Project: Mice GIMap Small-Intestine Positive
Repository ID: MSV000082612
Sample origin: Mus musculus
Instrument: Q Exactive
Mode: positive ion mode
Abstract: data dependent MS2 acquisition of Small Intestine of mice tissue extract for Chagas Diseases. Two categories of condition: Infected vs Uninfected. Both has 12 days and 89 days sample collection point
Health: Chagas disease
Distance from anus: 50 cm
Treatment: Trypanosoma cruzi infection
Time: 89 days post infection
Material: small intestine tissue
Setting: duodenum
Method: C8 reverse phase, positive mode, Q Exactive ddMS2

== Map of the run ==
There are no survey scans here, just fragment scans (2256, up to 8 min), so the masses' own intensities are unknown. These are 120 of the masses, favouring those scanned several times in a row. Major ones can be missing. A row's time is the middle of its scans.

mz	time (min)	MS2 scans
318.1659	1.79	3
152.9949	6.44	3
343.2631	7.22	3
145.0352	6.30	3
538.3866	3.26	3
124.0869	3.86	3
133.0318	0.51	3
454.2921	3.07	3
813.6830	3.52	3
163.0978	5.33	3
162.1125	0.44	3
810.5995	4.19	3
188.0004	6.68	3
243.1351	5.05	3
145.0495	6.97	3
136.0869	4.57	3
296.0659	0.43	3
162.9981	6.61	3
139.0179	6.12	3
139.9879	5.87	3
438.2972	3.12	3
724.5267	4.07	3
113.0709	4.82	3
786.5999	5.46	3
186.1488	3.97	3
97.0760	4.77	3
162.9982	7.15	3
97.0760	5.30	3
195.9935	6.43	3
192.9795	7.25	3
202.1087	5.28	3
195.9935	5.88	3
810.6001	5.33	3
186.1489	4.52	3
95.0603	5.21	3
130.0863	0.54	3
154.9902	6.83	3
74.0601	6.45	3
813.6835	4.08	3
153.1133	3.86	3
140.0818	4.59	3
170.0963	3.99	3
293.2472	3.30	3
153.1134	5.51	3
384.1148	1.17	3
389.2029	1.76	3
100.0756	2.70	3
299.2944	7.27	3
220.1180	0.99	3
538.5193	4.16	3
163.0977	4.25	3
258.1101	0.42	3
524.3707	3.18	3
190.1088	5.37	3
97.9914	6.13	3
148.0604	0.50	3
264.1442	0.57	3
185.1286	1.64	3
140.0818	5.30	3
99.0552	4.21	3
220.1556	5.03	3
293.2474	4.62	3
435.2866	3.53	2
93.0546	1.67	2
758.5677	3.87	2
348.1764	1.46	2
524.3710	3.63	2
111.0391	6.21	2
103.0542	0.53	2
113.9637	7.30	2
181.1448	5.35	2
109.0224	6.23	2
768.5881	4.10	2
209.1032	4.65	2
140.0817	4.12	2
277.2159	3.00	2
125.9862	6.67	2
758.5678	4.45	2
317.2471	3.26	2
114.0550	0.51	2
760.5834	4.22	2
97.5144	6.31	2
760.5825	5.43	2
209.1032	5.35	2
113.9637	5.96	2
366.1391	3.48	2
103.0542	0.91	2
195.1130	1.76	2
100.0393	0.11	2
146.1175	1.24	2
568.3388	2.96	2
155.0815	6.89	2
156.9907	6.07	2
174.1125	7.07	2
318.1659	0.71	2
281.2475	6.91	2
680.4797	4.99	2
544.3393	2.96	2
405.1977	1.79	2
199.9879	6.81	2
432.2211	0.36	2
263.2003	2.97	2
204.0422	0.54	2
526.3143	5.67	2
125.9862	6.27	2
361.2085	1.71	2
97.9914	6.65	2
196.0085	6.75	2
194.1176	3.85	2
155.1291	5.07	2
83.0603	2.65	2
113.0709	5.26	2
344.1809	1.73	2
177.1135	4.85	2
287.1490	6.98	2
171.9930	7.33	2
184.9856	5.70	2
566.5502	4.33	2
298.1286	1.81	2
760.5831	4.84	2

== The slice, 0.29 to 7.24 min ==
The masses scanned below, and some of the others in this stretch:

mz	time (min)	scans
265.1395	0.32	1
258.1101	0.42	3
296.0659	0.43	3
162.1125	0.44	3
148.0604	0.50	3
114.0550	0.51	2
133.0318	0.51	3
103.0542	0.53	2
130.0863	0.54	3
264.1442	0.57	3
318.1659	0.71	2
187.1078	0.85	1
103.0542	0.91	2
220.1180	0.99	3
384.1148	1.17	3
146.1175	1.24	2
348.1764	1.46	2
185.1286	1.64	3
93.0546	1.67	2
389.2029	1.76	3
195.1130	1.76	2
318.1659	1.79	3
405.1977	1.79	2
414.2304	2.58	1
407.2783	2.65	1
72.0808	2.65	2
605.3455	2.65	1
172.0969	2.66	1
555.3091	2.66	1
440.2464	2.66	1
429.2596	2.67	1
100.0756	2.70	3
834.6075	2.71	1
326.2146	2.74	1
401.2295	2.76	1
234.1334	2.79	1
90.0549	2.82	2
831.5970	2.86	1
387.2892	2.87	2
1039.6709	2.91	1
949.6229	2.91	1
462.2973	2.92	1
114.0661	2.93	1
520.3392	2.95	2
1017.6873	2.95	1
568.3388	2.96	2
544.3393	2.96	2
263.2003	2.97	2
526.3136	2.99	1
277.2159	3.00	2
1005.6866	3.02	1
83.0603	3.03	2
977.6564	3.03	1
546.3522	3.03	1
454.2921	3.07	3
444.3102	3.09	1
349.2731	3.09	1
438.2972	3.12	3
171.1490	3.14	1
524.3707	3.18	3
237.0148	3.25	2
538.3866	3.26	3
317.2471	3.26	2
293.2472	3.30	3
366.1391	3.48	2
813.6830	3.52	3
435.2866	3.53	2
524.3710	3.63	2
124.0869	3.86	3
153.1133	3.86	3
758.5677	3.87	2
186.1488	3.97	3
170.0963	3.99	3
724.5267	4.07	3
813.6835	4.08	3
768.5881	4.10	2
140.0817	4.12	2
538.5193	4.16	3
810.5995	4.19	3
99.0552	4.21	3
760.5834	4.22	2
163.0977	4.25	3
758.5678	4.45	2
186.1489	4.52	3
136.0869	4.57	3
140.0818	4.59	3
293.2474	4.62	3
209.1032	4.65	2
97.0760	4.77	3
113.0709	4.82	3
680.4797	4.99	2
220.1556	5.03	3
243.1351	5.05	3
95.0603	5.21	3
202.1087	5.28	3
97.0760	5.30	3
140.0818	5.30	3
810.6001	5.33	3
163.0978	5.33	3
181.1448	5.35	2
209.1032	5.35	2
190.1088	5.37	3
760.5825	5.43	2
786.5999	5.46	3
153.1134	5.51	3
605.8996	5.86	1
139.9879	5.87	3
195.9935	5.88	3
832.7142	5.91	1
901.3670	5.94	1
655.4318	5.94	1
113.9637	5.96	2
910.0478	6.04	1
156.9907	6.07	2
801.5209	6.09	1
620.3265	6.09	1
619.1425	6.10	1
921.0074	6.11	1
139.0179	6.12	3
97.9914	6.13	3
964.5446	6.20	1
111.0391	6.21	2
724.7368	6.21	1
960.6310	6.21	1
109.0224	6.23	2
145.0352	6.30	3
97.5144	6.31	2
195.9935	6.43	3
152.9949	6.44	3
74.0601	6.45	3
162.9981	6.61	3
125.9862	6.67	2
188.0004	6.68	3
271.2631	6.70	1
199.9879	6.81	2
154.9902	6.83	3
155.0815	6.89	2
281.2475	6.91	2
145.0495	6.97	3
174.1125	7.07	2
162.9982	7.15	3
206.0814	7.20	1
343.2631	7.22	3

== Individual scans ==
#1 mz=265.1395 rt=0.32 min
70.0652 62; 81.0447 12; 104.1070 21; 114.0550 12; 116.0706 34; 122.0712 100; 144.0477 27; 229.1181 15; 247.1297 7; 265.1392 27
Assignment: The ion is C10H21N2O6+. Another ion of the same compound would help confirm this. Confidence 0.95.
Peaks: 265.1392 C10H21N2O6+ precursor; 247.1297 C10H19N2O5+ (loss of H2O); 229.1181 C10H17N2O4+ (loss of 2 H2O); 116.0706 C5H10NO2+; 114.0550 C5H8NO2+; 104.1070 C5H14NO+; 81.0447 C4H5N2+; 70.0652 C4H8N+

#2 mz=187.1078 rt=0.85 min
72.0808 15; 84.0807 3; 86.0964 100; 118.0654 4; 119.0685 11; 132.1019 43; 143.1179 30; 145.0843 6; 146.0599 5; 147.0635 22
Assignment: Best ion formula, uncertain: C8H15N2O3+. Confidence 0.67. Likely class: Carboxylic acids and derivatives.
Peaks: 143.1179 C7H15N2O+ (loss of CO2); 132.1019 C6H14NO2+ (loss of C2HNO); 86.0964 C5H12N+; 72.0808 C4H10N+

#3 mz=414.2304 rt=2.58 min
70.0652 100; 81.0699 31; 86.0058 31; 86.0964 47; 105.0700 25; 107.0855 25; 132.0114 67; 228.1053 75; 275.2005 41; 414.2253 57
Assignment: Candidate ion formulas, none certain: C21H36NO5S+ 0.88. If right, neutral C21H35NO5S, [M+H]+. Under C21H36NO5S+: assigned ions: 275.2005 C18H27O2+, 228.1053 C11H18NO2S+, 132.0114 C4H6NO2S+, 107.0855 C8H11+, 105.0700 C8H9+, 86.0964 C5H12N+, 86.0058 C3H4NS+, 81.0699 C6H9+, 70.0652 C4H8N+.

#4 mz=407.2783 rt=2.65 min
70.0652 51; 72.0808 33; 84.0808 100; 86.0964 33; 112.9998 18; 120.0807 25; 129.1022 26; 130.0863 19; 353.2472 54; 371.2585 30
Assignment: Neutral losses: 2 H2O to 371.2585, 3 H2O to 353.2472. Low-mass fragments fit 130.0863 C6H12NO2+, 129.1022 C6H13N2O+, 120.0807 C8H10N+, 86.0964 C5H12N+, 84.0808 C5H10N+, 72.0808 C4H10N+, 70.0652 C4H8N+.

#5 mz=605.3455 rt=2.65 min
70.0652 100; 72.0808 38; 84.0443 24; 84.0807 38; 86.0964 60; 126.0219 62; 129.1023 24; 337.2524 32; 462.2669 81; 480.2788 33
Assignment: Best ion formula, uncertain: C29H53N2O9S+. Confidence 0.63.
Peaks: 480.2788 C26H42NO5S+; 462.2669 C26H40NO4S+; 337.2524 C16H37N2O3S+; 129.1023 C6H13N2O+; 126.0219 C2H8NO3S+; 86.0964 C5H12N+; 84.0807 C5H10N+; 84.0443 C4H6NO+; 72.0808 C4H10N+; 70.0652 C4H8N+

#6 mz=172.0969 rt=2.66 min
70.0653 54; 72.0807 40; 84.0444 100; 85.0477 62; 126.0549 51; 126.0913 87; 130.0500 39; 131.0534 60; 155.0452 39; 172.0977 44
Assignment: Likely formula C8H13NO3 ([M+H]+, ion C8H14NO3+). Confidence 0.82.
Peaks: 172.0977 C8H14NO3+ precursor; 130.0500 C5H8NO3+ (loss of C3H6); 126.0913 C7H12NO+ (loss of CH2O2); 126.0549 C6H8NO2+ (loss of C2H6O); 84.0444 C4H6NO+ (loss of C4H8O2); 72.0807 C4H10N+; 70.0653 C4H8N+

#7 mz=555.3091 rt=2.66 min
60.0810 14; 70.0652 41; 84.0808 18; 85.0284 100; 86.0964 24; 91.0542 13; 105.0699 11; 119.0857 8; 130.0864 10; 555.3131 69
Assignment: Low-mass fragments fit 130.0864 C6H12NO2+, 119.0857 C9H11+, 105.0699 C8H9+, 91.0542 C7H7+, 86.0964 C5H12N+, 85.0284 C4H5O2+, 84.0808 C5H10N+, 70.0652 C4H8N+, 60.0810 C3H10N+. Candidate ion formulas, none certain: C28H47N2O7S+ 0.23.

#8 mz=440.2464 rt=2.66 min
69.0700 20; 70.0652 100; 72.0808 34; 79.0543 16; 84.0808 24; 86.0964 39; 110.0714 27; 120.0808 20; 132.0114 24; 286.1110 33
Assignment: Best ion formula, uncertain: C23H38NO5S+. A better scan would help confirm this. Confidence 0.87.
Peaks: 286.1110 C13H20NO4S+; 132.0114 C4H6NO2S+; 120.0808 C8H10N+; 86.0964 C5H12N+; 84.0808 C5H10N+; 79.0543 C6H7+; 72.0808 C4H10N+; 70.0652 C4H8N+; 69.0700 C5H9+

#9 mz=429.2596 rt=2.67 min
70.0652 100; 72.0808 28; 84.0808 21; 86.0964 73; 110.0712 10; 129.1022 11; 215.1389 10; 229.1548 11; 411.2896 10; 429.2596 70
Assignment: Low-mass fragments fit 129.1022 C6H13N2O+, 110.0712 C5H8N3+, 86.0964 C5H12N+, 84.0808 C5H10N+, 72.0808 C4H10N+, 70.0652 C4H8N+. Candidate ion formulas, none certain: C21H37N2O7+ 0.45.

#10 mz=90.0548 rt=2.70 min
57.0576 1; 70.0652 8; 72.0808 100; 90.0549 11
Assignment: The ion is C3H8NO2+. Much of the strong signal is not assigned to this ion.

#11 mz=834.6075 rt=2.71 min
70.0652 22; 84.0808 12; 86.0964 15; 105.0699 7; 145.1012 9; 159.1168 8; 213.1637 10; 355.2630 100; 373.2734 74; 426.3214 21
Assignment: [2M+NH4]+ of C24H40O5; best candidate, uncertain: cholic acid, CC(CCC(=O)O)C1CCC2C3C(O)CC4CC(O)CCC4(C)C3CC(O)C12C. Confidence 0.53. Likely class: Steroids and steroid derivatives. Another ion of the same compound would help confirm this.
Peaks: 426.3214 C24H44NO5+; 373.2734 C24H37O3+; 355.2630 C24H35O2+; 213.1637 C16H21+; 159.1168 C12H15+; 145.1012 C11H13+; 105.0699 C8H9+; 86.0964 C5H12N+; 84.0808 C5H10N+; 70.0652 C4H8N+

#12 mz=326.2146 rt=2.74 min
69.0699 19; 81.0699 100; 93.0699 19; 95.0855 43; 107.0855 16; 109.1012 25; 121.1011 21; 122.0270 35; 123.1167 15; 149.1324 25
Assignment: [M+H]+ of C18H31NO2S, probably S-farnesylcysteine, CC(C)=CCCC(C)=CCCC(C)=CCSCC(N)C(=O)O. Confidence 0.70.
Peaks: 149.1324 C11H17+; 123.1167 C9H15+; 122.0270 C3H8NO2S+; 121.1011 C9H13+; 109.1012 C8H13+; 107.0855 C8H11+; 95.0855 C7H11+; 93.0699 C7H9+; 81.0699 C6H9+; 69.0699 C5H9+
Ranked candidates for C18H31NO2S [M+H]+: S-farnesylcysteine, CC(C)=CCCC(C)=CCCC(C)=CCSCC(N)C(=O)O 0.70; CC(C)=CCCC(C)=CCCC(C)=CCNC(CS)C(=O)O 0.08; other 0.22

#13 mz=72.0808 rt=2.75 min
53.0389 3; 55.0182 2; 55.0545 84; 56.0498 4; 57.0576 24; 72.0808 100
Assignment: The ion is C4H10N+. Confidence 1.00.
Peaks: 72.0808 C4H10N+ precursor; 56.0498 C3H6N+ (loss of CH4); 55.0545 C4H7+ (loss of NH3)

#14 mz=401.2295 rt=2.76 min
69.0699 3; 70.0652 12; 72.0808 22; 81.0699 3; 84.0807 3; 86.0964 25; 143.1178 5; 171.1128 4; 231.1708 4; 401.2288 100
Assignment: Low-mass fragments fit 171.1128 C8H15N2O2+, 143.1178 C7H15N2O+, 86.0964 C5H12N+, 84.0807 C5H10N+, 81.0699 C6H9+, 72.0808 C4H10N+, 70.0652 C4H8N+, 69.0699 C5H9+. Candidate ion formulas, none certain: C20H29N6O3+ 0.28.

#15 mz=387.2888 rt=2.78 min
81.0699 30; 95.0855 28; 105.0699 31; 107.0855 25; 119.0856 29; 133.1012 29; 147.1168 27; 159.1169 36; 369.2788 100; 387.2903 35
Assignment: Neutral losses: H2O to 369.2788. Low-mass fragments fit 159.1169 C12H15+, 147.1168 C11H15+, 133.1012 C10H13+, 119.0856 C9H11+, 107.0855 C8H11+, 105.0699 C8H9+, 95.0855 C7H11+, 81.0699 C6H9+.

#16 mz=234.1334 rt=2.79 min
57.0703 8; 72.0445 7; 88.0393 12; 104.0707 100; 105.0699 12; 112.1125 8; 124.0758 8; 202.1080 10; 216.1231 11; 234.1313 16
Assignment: [M+H]+ of C10H19NO5; best candidate, uncertain: Methyl pantothenate, COC(=O)CCNC(=O)C(O)C(C)(C)CO. Confidence 0.62. Likely class: Carboxylic acids and derivatives.
Peaks: 234.1313 C10H20NO5+ precursor; 216.1231 C10H18NO4+ (loss of H2O); 202.1080 C9H16NO4+ (loss of CH4O); 124.0758 C7H10NO+; 112.1125 C7H14N+; 105.0699 C8H9+; 104.0707 C4H10NO2+; 88.0393 C3H6NO2+; 72.0445 C3H6NO+; 57.0703 C4H9+
Ranked candidates for C10H19NO5 [M+H]+: Methyl pantothenate, COC(=O)CCNC(=O)C(O)C(C)(C)CO 0.62; other 0.38

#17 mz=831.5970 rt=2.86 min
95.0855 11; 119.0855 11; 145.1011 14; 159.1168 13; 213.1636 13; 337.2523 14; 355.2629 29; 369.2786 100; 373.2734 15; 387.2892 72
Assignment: Low-mass fragments fit 159.1168 C12H15+, 145.1011 C11H13+, 119.0855 C9H11+, 95.0855 C7H11+.

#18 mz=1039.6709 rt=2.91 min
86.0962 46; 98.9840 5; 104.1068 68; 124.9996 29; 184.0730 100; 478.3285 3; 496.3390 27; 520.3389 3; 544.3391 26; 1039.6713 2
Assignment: Best ion formula, uncertain: C52H101N2O14P2+. Confidence 0.80.
Peaks: 1039.6713 C52H101N2O14P2+ precursor; 496.3390 C24H51NO7P+; 184.0730 C5H15NO4P+; 124.9996 C2H6O4P+; 104.1068 C5H14NO+; 98.9840 H4O4P+; 86.0962 C5H12N+

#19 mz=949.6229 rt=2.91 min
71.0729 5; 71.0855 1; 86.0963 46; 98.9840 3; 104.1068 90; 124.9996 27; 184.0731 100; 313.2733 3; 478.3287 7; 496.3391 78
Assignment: Low-mass fragments fit 104.1068 C5H14NO+, 86.0963 C5H12N+.

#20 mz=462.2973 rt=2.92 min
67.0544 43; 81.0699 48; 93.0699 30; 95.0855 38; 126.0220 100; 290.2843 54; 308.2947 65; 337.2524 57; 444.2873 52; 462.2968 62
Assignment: A weak lead: LPE 18:1, C23H46NO7P, [M+H-H2O]+. Another ion of the same compound would help confirm this. Confidence 0.54.
Peaks: 462.2968 C23H45NO6P+ precursor; 444.2873 C23H43NO5P+ (loss of H2O); 308.2947 C20H38NO+; 290.2843 C20H36N+; 95.0855 C7H11+; 93.0699 C7H9+; 81.0699 C6H9+; 67.0544 C5H7+

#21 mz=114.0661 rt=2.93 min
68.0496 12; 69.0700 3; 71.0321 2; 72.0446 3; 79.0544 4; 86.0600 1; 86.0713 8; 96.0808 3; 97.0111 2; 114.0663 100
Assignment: The ion is C4H8N3O+.

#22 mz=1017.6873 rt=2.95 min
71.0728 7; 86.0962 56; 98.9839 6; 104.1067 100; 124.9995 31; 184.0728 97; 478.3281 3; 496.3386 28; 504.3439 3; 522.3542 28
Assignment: Low-mass fragments fit 104.1067 C5H14NO+, 86.0962 C5H12N+.

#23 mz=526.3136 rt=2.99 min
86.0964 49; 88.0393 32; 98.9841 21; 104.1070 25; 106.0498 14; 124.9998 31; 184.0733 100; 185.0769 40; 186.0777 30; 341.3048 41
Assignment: A weak lead: LPS 18:0, C24H48NO9P, [M+H]+. Confidence 0.54.
Peaks: 341.3048 C21H41O3+; 184.0733 C5H15NO4P+; 124.9998 C2H6O4P+; 106.0498 C3H8NO3+; 104.1070 C5H14NO+; 98.9841 H4O4P+; 88.0393 C3H6NO2+; 86.0964 C5H12N+

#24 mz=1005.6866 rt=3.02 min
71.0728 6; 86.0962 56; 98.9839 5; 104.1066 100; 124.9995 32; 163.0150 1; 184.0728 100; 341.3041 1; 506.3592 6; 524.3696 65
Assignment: Low-mass fragments fit 104.1066 C5H14NO+, 86.0962 C5H12N+.

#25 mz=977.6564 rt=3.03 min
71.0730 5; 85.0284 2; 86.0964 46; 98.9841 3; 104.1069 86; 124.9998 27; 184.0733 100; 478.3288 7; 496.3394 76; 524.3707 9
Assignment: Low-mass fragments fit 104.1069 C5H14NO+, 86.0964 C5H12N+.

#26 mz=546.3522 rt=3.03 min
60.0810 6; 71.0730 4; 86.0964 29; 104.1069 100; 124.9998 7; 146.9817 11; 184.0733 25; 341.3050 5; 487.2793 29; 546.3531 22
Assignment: Likely formula C26H54NO7P ([M+Na]+, ion C26H54NNaO7P+). Confidence 0.98. Likely class: Glycerophospholipids.
Peaks: 546.3531 C26H54NNaO7P+ precursor; 487.2793 C23H45NaO7P+ (loss of C3H9N); 341.3050 C21H41O3+; 146.9817 C2H5NaO4P+; 104.1069 C5H14NO+; 86.0964 C5H12N+; 60.0810 C3H10N+

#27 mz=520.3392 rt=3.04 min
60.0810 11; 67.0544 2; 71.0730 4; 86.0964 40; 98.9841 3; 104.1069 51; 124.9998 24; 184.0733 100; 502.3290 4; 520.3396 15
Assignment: Level 3: LPC 18:2 | C26H50NO7P | [M+H]+.
Peaks: 520.3396 C26H51NO7P+ precursor; 184.0733 C5H15NO4P+; 124.9998 C2H6O4P+; 104.1069 C5H14NO+; 86.0964 C5H12N+; 60.0810 C3H10N+

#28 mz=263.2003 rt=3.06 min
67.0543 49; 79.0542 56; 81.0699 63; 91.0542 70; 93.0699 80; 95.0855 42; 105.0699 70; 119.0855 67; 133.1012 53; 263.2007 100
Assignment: A weak lead: FA 17:3;O, C17H28O3, [M+H-H2O]+. Confidence 0.69.
Peaks: 263.2007 C17H27O2+ precursor; 133.1012 C10H13+; 119.0855 C9H11+; 105.0699 C8H9+; 95.0855 C7H11+; 93.0699 C7H9+; 91.0542 C7H7+; 81.0699 C6H9+; 79.0542 C6H7+; 67.0543 C5H7+

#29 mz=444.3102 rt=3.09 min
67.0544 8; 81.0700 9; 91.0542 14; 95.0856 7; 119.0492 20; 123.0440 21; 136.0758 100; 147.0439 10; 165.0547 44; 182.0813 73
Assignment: A weak lead: FA 18:2 amide of tyrosine, C27H41NO4, [M+H]+. Confidence 0.60.
Peaks: 182.0813 C9H12NO3+; 165.0547 C9H9O3+; 147.0439 C9H7O2+; 136.0758 C8H10NO+; 123.0440 C7H7O2+; 119.0492 C8H7O+; 95.0856 C7H11+; 91.0542 C7H7+; 81.0700 C6H9+; 67.0544 C5H7+

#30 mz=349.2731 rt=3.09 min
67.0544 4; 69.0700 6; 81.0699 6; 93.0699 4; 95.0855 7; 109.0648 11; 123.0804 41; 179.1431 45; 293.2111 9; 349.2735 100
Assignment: [M+H]+ of C22H36O3; a weak lead is 12,15-Epoxy-13,14-dimethyleicosa-10,12,14-trienoic acid, CCCCCc1oc(C=CCCCCCCCCC(=O)O)c(C)c1C or something close to it. Confidence 0.54. Likely class: Fatty Acyls.
Peaks: 349.2735 C22H37O3+ precursor; 293.2111 C18H29O3+ (loss of C4H8); 179.1431 C12H19O+; 123.0804 C8H11O+; 109.0648 C7H9O+; 95.0855 C7H11+; 93.0699 C7H9+; 81.0699 C6H9+; 69.0700 C5H9+; 67.0544 C5H7+

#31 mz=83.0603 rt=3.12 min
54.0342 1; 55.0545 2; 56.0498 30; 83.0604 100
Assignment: Likely formula C4H6N2 ([M+H]+, ion C4H7N2+). Confidence 0.88.
Peaks: 83.0604 C4H7N2+ precursor; 56.0498 C3H6N+ (loss of HCN)
Ranked candidates for C4H6N2 [M+H]+: Fomepizole, Cc1cn[nH]c1 0.20; other 0.80

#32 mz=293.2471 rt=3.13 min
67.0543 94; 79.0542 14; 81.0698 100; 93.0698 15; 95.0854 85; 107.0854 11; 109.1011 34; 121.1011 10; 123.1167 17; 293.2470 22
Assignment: A weak lead: FA 18:3 methyl ester, C19H32O2, [M+H]+. Confidence 0.84.
Peaks: 293.2470 C19H33O2+ precursor; 123.1167 C9H15+; 121.1011 C9H13+; 109.1011 C8H13+; 107.0854 C8H11+; 95.0854 C7H11+; 93.0698 C7H9+; 81.0698 C6H9+; 79.0542 C6H7+; 67.0543 C5H7+

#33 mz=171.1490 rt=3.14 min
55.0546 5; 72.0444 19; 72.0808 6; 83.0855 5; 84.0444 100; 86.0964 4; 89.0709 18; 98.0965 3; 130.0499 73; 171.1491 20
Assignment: Likely formula C9H18N2O ([M+H]+, ion C9H19N2O+). Confidence 0.79.
Peaks: 171.1491 C9H19N2O+ precursor; 89.0709 C3H9N2O+ (loss of C6H10); 84.0444 C4H6NO+ (loss of C5H13N); 83.0855 C6H11+ (loss of C3H8N2O); 72.0808 C4H10N+ (loss of C5H9NO); 72.0444 C3H6NO+ (loss of C6H13N); 55.0546 C4H7+

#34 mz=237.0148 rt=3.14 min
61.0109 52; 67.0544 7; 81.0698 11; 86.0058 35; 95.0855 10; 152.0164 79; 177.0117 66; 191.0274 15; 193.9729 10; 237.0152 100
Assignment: [M+H]+ of C10H8N2OS2; best candidate, uncertain: 2-(4,5-dihydro-1,3-thiazol-2-yl)-1,3-benzothiazol-6-ol, Oc1ccc2nc(C3=NCCS3)sc2c1. Confidence 0.52.
Peaks: 237.0152 C10H9N2OS2+ precursor; 191.0274 C9H7N2OS+ (loss of CH2S); 177.0117 C8H5N2OS+ (loss of C2H4S); 152.0164 C7H6NOS+ (loss of C3H3NS); 86.0058 C3H4NS+; 61.0109 C2H5S+
Ranked candidates for C10H8N2OS2 [M+H]+: 2-(4,5-dihydro-1,3-thiazol-2-yl)-1,3-benzothiazol-6-ol, Oc1ccc2nc(C3=NCCS3)sc2c1 0.52; 2-(4,5-dihydro-1,3-thiazol-2-yl)-1,2-benzothiazol-3-one, O=c1c2ccccc2sn1C1=NCCS1 0.04; 2-(4,5-dihydro-1,3-thiazol-2-yl)-1,3-benzothiazol-4-ol, Oc1cccc2sc(C3=NCCS3)nc12 0.04; other 0.40

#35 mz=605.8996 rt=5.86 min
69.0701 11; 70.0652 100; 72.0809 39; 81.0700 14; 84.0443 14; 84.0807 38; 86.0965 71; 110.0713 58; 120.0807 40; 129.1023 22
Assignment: Low-mass fragments fit 129.1023 C6H13N2O+, 120.0807 C8H10N+, 110.0713 C5H8N3+, 86.0965 C5H12N+, 84.0807 C5H10N+, 84.0443 C4H6NO+, 81.0700 C6H9+, 72.0809 C4H10N+, 70.0652 C4H8N+, 69.0701 C5H9+.

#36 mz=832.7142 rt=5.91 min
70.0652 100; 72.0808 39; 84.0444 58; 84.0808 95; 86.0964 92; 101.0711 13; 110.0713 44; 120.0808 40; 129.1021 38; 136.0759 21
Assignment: Low-mass fragments fit 136.0759 C8H10NO+, 129.1021 C6H13N2O+, 120.0808 C8H10N+, 110.0713 C5H8N3+, 101.0711 C4H9N2O+, 86.0964 C5H12N+, 84.0808 C5H10N+, 84.0444 C4H6NO+, 72.0808 C4H10N+, 70.0652 C4H8N+.

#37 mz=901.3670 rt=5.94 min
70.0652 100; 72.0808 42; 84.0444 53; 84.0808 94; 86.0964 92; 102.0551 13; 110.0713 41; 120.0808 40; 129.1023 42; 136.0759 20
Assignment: Low-mass fragments fit 136.0759 C8H10NO+, 129.1023 C6H13N2O+, 120.0808 C8H10N+, 110.0713 C5H8N3+, 102.0551 C4H8NO2+, 86.0964 C5H12N+, 84.0808 C5H10N+, 84.0444 C4H6NO+, 72.0808 C4H10N+, 70.0652 C4H8N+.

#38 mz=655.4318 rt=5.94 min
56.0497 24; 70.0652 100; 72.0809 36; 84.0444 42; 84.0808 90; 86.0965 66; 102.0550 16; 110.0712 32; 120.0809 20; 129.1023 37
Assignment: Low-mass fragments fit 129.1023 C6H13N2O+, 120.0809 C8H10N+, 110.0712 C5H8N3+, 102.0550 C4H8NO2+, 86.0965 C5H12N+, 84.0808 C5H10N+, 84.0444 C4H6NO+, 72.0809 C4H10N+, 70.0652 C4H8N+, 56.0497 C3H6N+. Candidate ion formulas, none certain: C38H59N2O7+ 0.26.

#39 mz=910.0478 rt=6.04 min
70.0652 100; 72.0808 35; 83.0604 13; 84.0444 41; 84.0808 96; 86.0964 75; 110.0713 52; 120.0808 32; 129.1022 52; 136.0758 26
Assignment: Low-mass fragments fit 136.0758 C8H10NO+, 129.1022 C6H13N2O+, 120.0808 C8H10N+, 110.0713 C5H8N3+, 86.0964 C5H12N+, 84.0808 C5H10N+, 84.0444 C4H6NO+, 83.0604 C4H7N2+, 72.0808 C4H10N+, 70.0652 C4H8N+.

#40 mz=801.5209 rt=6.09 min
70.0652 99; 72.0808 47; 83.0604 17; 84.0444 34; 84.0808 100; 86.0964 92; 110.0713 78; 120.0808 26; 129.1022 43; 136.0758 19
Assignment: Low-mass fragments fit 136.0758 C8H10NO+, 129.1022 C6H13N2O+, 120.0808 C8H10N+, 110.0713 C5H8N3+, 86.0964 C5H12N+, 84.0808 C5H10N+, 84.0444 C4H6NO+, 83.0604 C4H7N2+, 72.0808 C4H10N+, 70.0652 C4H8N+.

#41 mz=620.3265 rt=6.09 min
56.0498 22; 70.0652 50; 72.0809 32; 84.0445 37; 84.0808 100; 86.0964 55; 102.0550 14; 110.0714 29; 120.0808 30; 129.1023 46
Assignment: Low-mass fragments fit 129.1023 C6H13N2O+, 120.0808 C8H10N+, 110.0714 C5H8N3+, 102.0550 C4H8NO2+, 86.0964 C5H12N+, 84.0808 C5H10N+, 84.0445 C4H6NO+, 72.0809 C4H10N+, 70.0652 C4H8N+, 56.0498 C3H6N+. Candidate ion formulas, none certain: C34H46N5O4S+ 0.10.

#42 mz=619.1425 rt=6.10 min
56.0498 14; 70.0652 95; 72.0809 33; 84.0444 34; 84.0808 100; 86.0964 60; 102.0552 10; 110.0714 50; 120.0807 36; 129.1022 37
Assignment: Low-mass fragments fit 129.1022 C6H13N2O+, 120.0807 C8H10N+, 110.0714 C5H8N3+, 102.0552 C4H8NO2+, 86.0964 C5H12N+, 84.0808 C5H10N+, 84.0444 C4H6NO+, 72.0809 C4H10N+, 70.0652 C4H8N+, 56.0498 C3H6N+.

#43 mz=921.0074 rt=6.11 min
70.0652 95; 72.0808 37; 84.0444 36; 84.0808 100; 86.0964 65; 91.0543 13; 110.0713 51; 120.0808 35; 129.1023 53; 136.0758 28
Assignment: Low-mass fragments fit 136.0758 C8H10NO+, 129.1023 C6H13N2O+, 120.0808 C8H10N+, 110.0713 C5H8N3+, 91.0543 C7H7+, 86.0964 C5H12N+, 84.0808 C5H10N+, 84.0444 C4H6NO+, 72.0808 C4H10N+, 70.0652 C4H8N+.

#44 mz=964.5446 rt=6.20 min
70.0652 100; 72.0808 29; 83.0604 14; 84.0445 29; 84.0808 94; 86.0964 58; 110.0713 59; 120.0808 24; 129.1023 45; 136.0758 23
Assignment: Low-mass fragments fit 136.0758 C8H10NO+, 129.1023 C6H13N2O+, 120.0808 C8H10N+, 110.0713 C5H8N3+, 86.0964 C5H12N+, 84.0808 C5H10N+, 84.0445 C4H6NO+, 83.0604 C4H7N2+, 72.0808 C4H10N+, 70.0652 C4H8N+.

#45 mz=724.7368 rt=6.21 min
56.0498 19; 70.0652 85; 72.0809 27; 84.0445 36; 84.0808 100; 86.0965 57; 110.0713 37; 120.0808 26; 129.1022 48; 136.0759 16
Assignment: Low-mass fragments fit 136.0759 C8H10NO+, 129.1022 C6H13N2O+, 120.0808 C8H10N+, 110.0713 C5H8N3+, 86.0965 C5H12N+, 84.0808 C5H10N+, 84.0445 C4H6NO+, 72.0809 C4H10N+, 70.0652 C4H8N+, 56.0498 C3H6N+.

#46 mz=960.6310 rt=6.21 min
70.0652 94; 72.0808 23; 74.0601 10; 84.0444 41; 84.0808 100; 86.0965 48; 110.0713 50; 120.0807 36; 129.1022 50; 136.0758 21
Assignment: Low-mass fragments fit 136.0758 C8H10NO+, 129.1022 C6H13N2O+, 120.0807 C8H10N+, 110.0713 C5H8N3+, 86.0965 C5H12N+, 84.0808 C5H10N+, 84.0444 C4H6NO+, 74.0601 C3H8NO+, 72.0808 C4H10N+, 70.0652 C4H8N+.

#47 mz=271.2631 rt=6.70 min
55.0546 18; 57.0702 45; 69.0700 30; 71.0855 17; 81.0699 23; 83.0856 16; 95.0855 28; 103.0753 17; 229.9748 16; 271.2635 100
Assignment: Low-mass fragments fit 103.0753 C5H11O2+, 83.0856 C6H11+, 71.0855 C5H11+, 69.0700 C5H9+, 57.0702 C4H9+, 55.0546 C4H7+.

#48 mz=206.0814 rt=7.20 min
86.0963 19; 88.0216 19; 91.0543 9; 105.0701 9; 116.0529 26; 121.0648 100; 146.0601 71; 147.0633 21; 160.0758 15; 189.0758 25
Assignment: Likely formula C11H11NO3 ([M+H]+, ion C11H12NO3+). Confidence 0.78.
Peaks: 160.0758 C10H10NO+ (loss of CH2O2); 146.0601 C9H8NO+ (loss of C2H4O2); 121.0648 C8H9O+ (loss of C3H3NO2); 105.0701 C8H9+; 91.0543 C7H7+
Ranked candidates for C11H11NO3 [M+H]+: methyl (2S)-2-isocyanato-3-phenylpropanoate, COC(=O)C(Cc1ccccc1)N=C=O 0.23; other 0.77

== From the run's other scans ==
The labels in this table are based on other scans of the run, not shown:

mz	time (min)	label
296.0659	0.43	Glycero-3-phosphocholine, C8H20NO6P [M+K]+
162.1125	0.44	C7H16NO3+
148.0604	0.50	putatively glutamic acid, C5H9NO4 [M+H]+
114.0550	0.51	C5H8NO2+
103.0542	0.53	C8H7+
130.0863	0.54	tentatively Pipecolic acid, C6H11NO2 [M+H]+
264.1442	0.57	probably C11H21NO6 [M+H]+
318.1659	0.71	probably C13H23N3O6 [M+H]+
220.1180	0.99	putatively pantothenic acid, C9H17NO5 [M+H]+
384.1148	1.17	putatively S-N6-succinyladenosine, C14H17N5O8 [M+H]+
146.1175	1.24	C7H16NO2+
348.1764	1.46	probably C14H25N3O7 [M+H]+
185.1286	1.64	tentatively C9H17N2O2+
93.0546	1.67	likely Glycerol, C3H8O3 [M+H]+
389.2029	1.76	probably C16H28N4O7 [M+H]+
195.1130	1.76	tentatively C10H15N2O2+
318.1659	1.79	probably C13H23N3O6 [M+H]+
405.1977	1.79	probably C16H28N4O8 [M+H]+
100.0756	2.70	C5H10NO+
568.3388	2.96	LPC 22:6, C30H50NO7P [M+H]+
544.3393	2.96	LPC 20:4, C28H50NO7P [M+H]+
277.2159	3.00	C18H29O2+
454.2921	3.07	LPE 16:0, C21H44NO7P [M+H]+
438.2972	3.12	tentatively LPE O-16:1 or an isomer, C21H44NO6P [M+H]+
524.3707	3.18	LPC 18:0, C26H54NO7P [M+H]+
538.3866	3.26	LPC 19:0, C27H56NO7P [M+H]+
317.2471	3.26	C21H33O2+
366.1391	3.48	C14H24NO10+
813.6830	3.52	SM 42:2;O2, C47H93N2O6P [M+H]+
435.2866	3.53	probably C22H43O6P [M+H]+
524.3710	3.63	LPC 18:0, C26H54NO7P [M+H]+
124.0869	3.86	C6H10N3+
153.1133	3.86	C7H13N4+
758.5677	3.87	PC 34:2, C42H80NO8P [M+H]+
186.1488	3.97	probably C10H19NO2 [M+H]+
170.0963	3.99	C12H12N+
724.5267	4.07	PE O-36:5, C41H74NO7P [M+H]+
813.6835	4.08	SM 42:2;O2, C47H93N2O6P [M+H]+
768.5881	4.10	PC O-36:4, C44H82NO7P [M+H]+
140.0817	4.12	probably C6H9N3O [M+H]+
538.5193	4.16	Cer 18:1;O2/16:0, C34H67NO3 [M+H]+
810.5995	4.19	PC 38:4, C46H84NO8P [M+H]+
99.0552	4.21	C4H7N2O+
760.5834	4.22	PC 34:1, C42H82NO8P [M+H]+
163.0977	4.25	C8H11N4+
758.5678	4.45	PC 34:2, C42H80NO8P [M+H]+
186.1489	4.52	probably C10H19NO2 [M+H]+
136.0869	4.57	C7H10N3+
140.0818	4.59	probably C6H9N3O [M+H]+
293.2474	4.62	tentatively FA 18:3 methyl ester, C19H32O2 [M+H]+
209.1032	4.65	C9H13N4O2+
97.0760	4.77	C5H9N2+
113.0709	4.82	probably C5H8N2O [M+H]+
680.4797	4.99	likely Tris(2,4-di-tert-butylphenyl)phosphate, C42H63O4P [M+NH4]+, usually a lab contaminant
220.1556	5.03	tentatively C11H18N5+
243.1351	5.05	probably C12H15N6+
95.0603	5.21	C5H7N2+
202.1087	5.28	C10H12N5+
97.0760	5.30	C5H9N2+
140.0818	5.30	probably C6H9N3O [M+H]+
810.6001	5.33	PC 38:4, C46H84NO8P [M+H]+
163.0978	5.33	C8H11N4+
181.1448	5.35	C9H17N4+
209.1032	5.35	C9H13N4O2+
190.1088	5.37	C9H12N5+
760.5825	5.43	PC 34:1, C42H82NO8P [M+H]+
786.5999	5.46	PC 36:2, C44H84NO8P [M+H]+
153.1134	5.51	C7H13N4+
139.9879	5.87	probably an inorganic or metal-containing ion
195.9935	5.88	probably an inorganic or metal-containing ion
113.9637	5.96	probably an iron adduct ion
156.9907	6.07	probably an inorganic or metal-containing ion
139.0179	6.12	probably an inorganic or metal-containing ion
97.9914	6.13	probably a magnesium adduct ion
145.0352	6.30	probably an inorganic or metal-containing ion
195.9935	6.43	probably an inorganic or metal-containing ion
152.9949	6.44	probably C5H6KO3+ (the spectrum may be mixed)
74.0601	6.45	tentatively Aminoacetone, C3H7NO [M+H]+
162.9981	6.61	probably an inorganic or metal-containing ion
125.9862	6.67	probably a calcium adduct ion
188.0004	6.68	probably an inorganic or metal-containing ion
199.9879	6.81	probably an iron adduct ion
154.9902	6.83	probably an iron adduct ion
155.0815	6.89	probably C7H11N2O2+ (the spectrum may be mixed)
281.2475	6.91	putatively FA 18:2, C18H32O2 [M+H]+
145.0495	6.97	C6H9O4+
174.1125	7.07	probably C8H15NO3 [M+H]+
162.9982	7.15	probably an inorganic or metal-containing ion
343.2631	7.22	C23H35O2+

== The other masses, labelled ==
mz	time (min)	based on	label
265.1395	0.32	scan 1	probably C10H21N2O6+
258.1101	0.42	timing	probably [M+H]+ of the molecule that gives 296.0659 (Glycero-3-phosphocholine)
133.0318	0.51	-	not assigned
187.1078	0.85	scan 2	tentatively C8H15N2O3+
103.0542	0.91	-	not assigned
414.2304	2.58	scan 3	not assigned
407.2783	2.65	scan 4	not assigned
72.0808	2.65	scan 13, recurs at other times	C4H10N+ (perhaps background, or a peak's tail)
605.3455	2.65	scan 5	tentatively C29H53N2O9S+
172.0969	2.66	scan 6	probably C8H13NO3 [M+H]+
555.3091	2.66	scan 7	not assigned
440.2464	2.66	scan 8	tentatively C23H38NO5S+
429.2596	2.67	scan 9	not assigned
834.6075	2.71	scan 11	tentatively cholic acid, C24H40O5 [2M+NH4]+
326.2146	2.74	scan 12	likely S-farnesylcysteine, C18H31NO2S [M+H]+
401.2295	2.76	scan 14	not assigned
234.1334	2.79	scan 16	tentatively Methyl pantothenate, C10H19NO5 [M+H]+
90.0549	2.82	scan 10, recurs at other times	probably C3H8NO2+ (the spectrum may be mixed) (perhaps background, or a peak's tail)
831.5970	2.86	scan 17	not assigned
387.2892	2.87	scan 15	not assigned
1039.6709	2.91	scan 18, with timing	probably [2M+H]+ of the molecule that gives 520.3392 (LPC 18:2)
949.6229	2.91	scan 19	not assigned
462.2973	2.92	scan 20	tentatively LPE 18:1, C23H46NO7P [M+H-H2O]+
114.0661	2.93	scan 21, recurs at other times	probably C4H8N3O+ (perhaps background, or a peak's tail)
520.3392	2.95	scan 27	LPC 18:2, C26H50NO7P [M+H]+
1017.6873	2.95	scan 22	not assigned
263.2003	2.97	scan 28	tentatively FA 17:3;O, C17H28O3 [M+H-H2O]+
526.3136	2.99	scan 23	tentatively LPS 18:0, C24H48NO9P [M+H]+
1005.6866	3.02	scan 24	not assigned
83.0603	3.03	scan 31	probably C4H6N2 [M+H]+
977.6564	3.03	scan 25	not assigned
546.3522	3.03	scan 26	probably C26H54NO7P [M+Na]+
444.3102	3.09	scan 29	tentatively FA 18:2 amide of tyrosine, C27H41NO4 [M+H]+
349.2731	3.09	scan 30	tentatively 12,15-Epoxy-13,14-dimethyleicosa-10,12,14-trienoic acid or an isomer, C22H36O3 [M+H]+
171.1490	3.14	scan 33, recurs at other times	probably C9H18N2O [M+H]+ (perhaps background, or a peak's tail)
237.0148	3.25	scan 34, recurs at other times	tentatively 2-(4,5-dihydro-1,3-thiazol-2-yl)-1,3-benzothiazol-6-ol, C10H8N2OS2 [M+H]+ (perhaps background, or a peak's tail)
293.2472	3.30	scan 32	tentatively FA 18:3 methyl ester, C19H32O2 [M+H]+
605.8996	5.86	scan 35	not assigned
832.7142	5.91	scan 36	not assigned
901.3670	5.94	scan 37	not assigned
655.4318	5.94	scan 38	not assigned
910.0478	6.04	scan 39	not assigned
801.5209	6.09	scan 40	not assigned
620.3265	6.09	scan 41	not assigned
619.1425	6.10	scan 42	not assigned
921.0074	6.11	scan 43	not assigned
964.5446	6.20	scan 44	not assigned
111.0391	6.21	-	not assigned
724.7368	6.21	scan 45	not assigned
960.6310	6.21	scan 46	not assigned
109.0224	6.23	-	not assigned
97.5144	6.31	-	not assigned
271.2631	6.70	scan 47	not assigned
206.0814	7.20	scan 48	probably C11H11NO3 [M+H]+

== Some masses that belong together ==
- At 0.43 min, 2 masses probably come from one molecule, Glycero-3-phosphocholine (C8H20NO6P): 296.0659 [M+K]+ and 258.1101 [M+H]+.
- At 2.95 min, 2 masses probably come from one molecule, LPC 18:2 (C26H50NO7P): 520.3392 [M+H]+ and 1039.6709 [2M+H]+.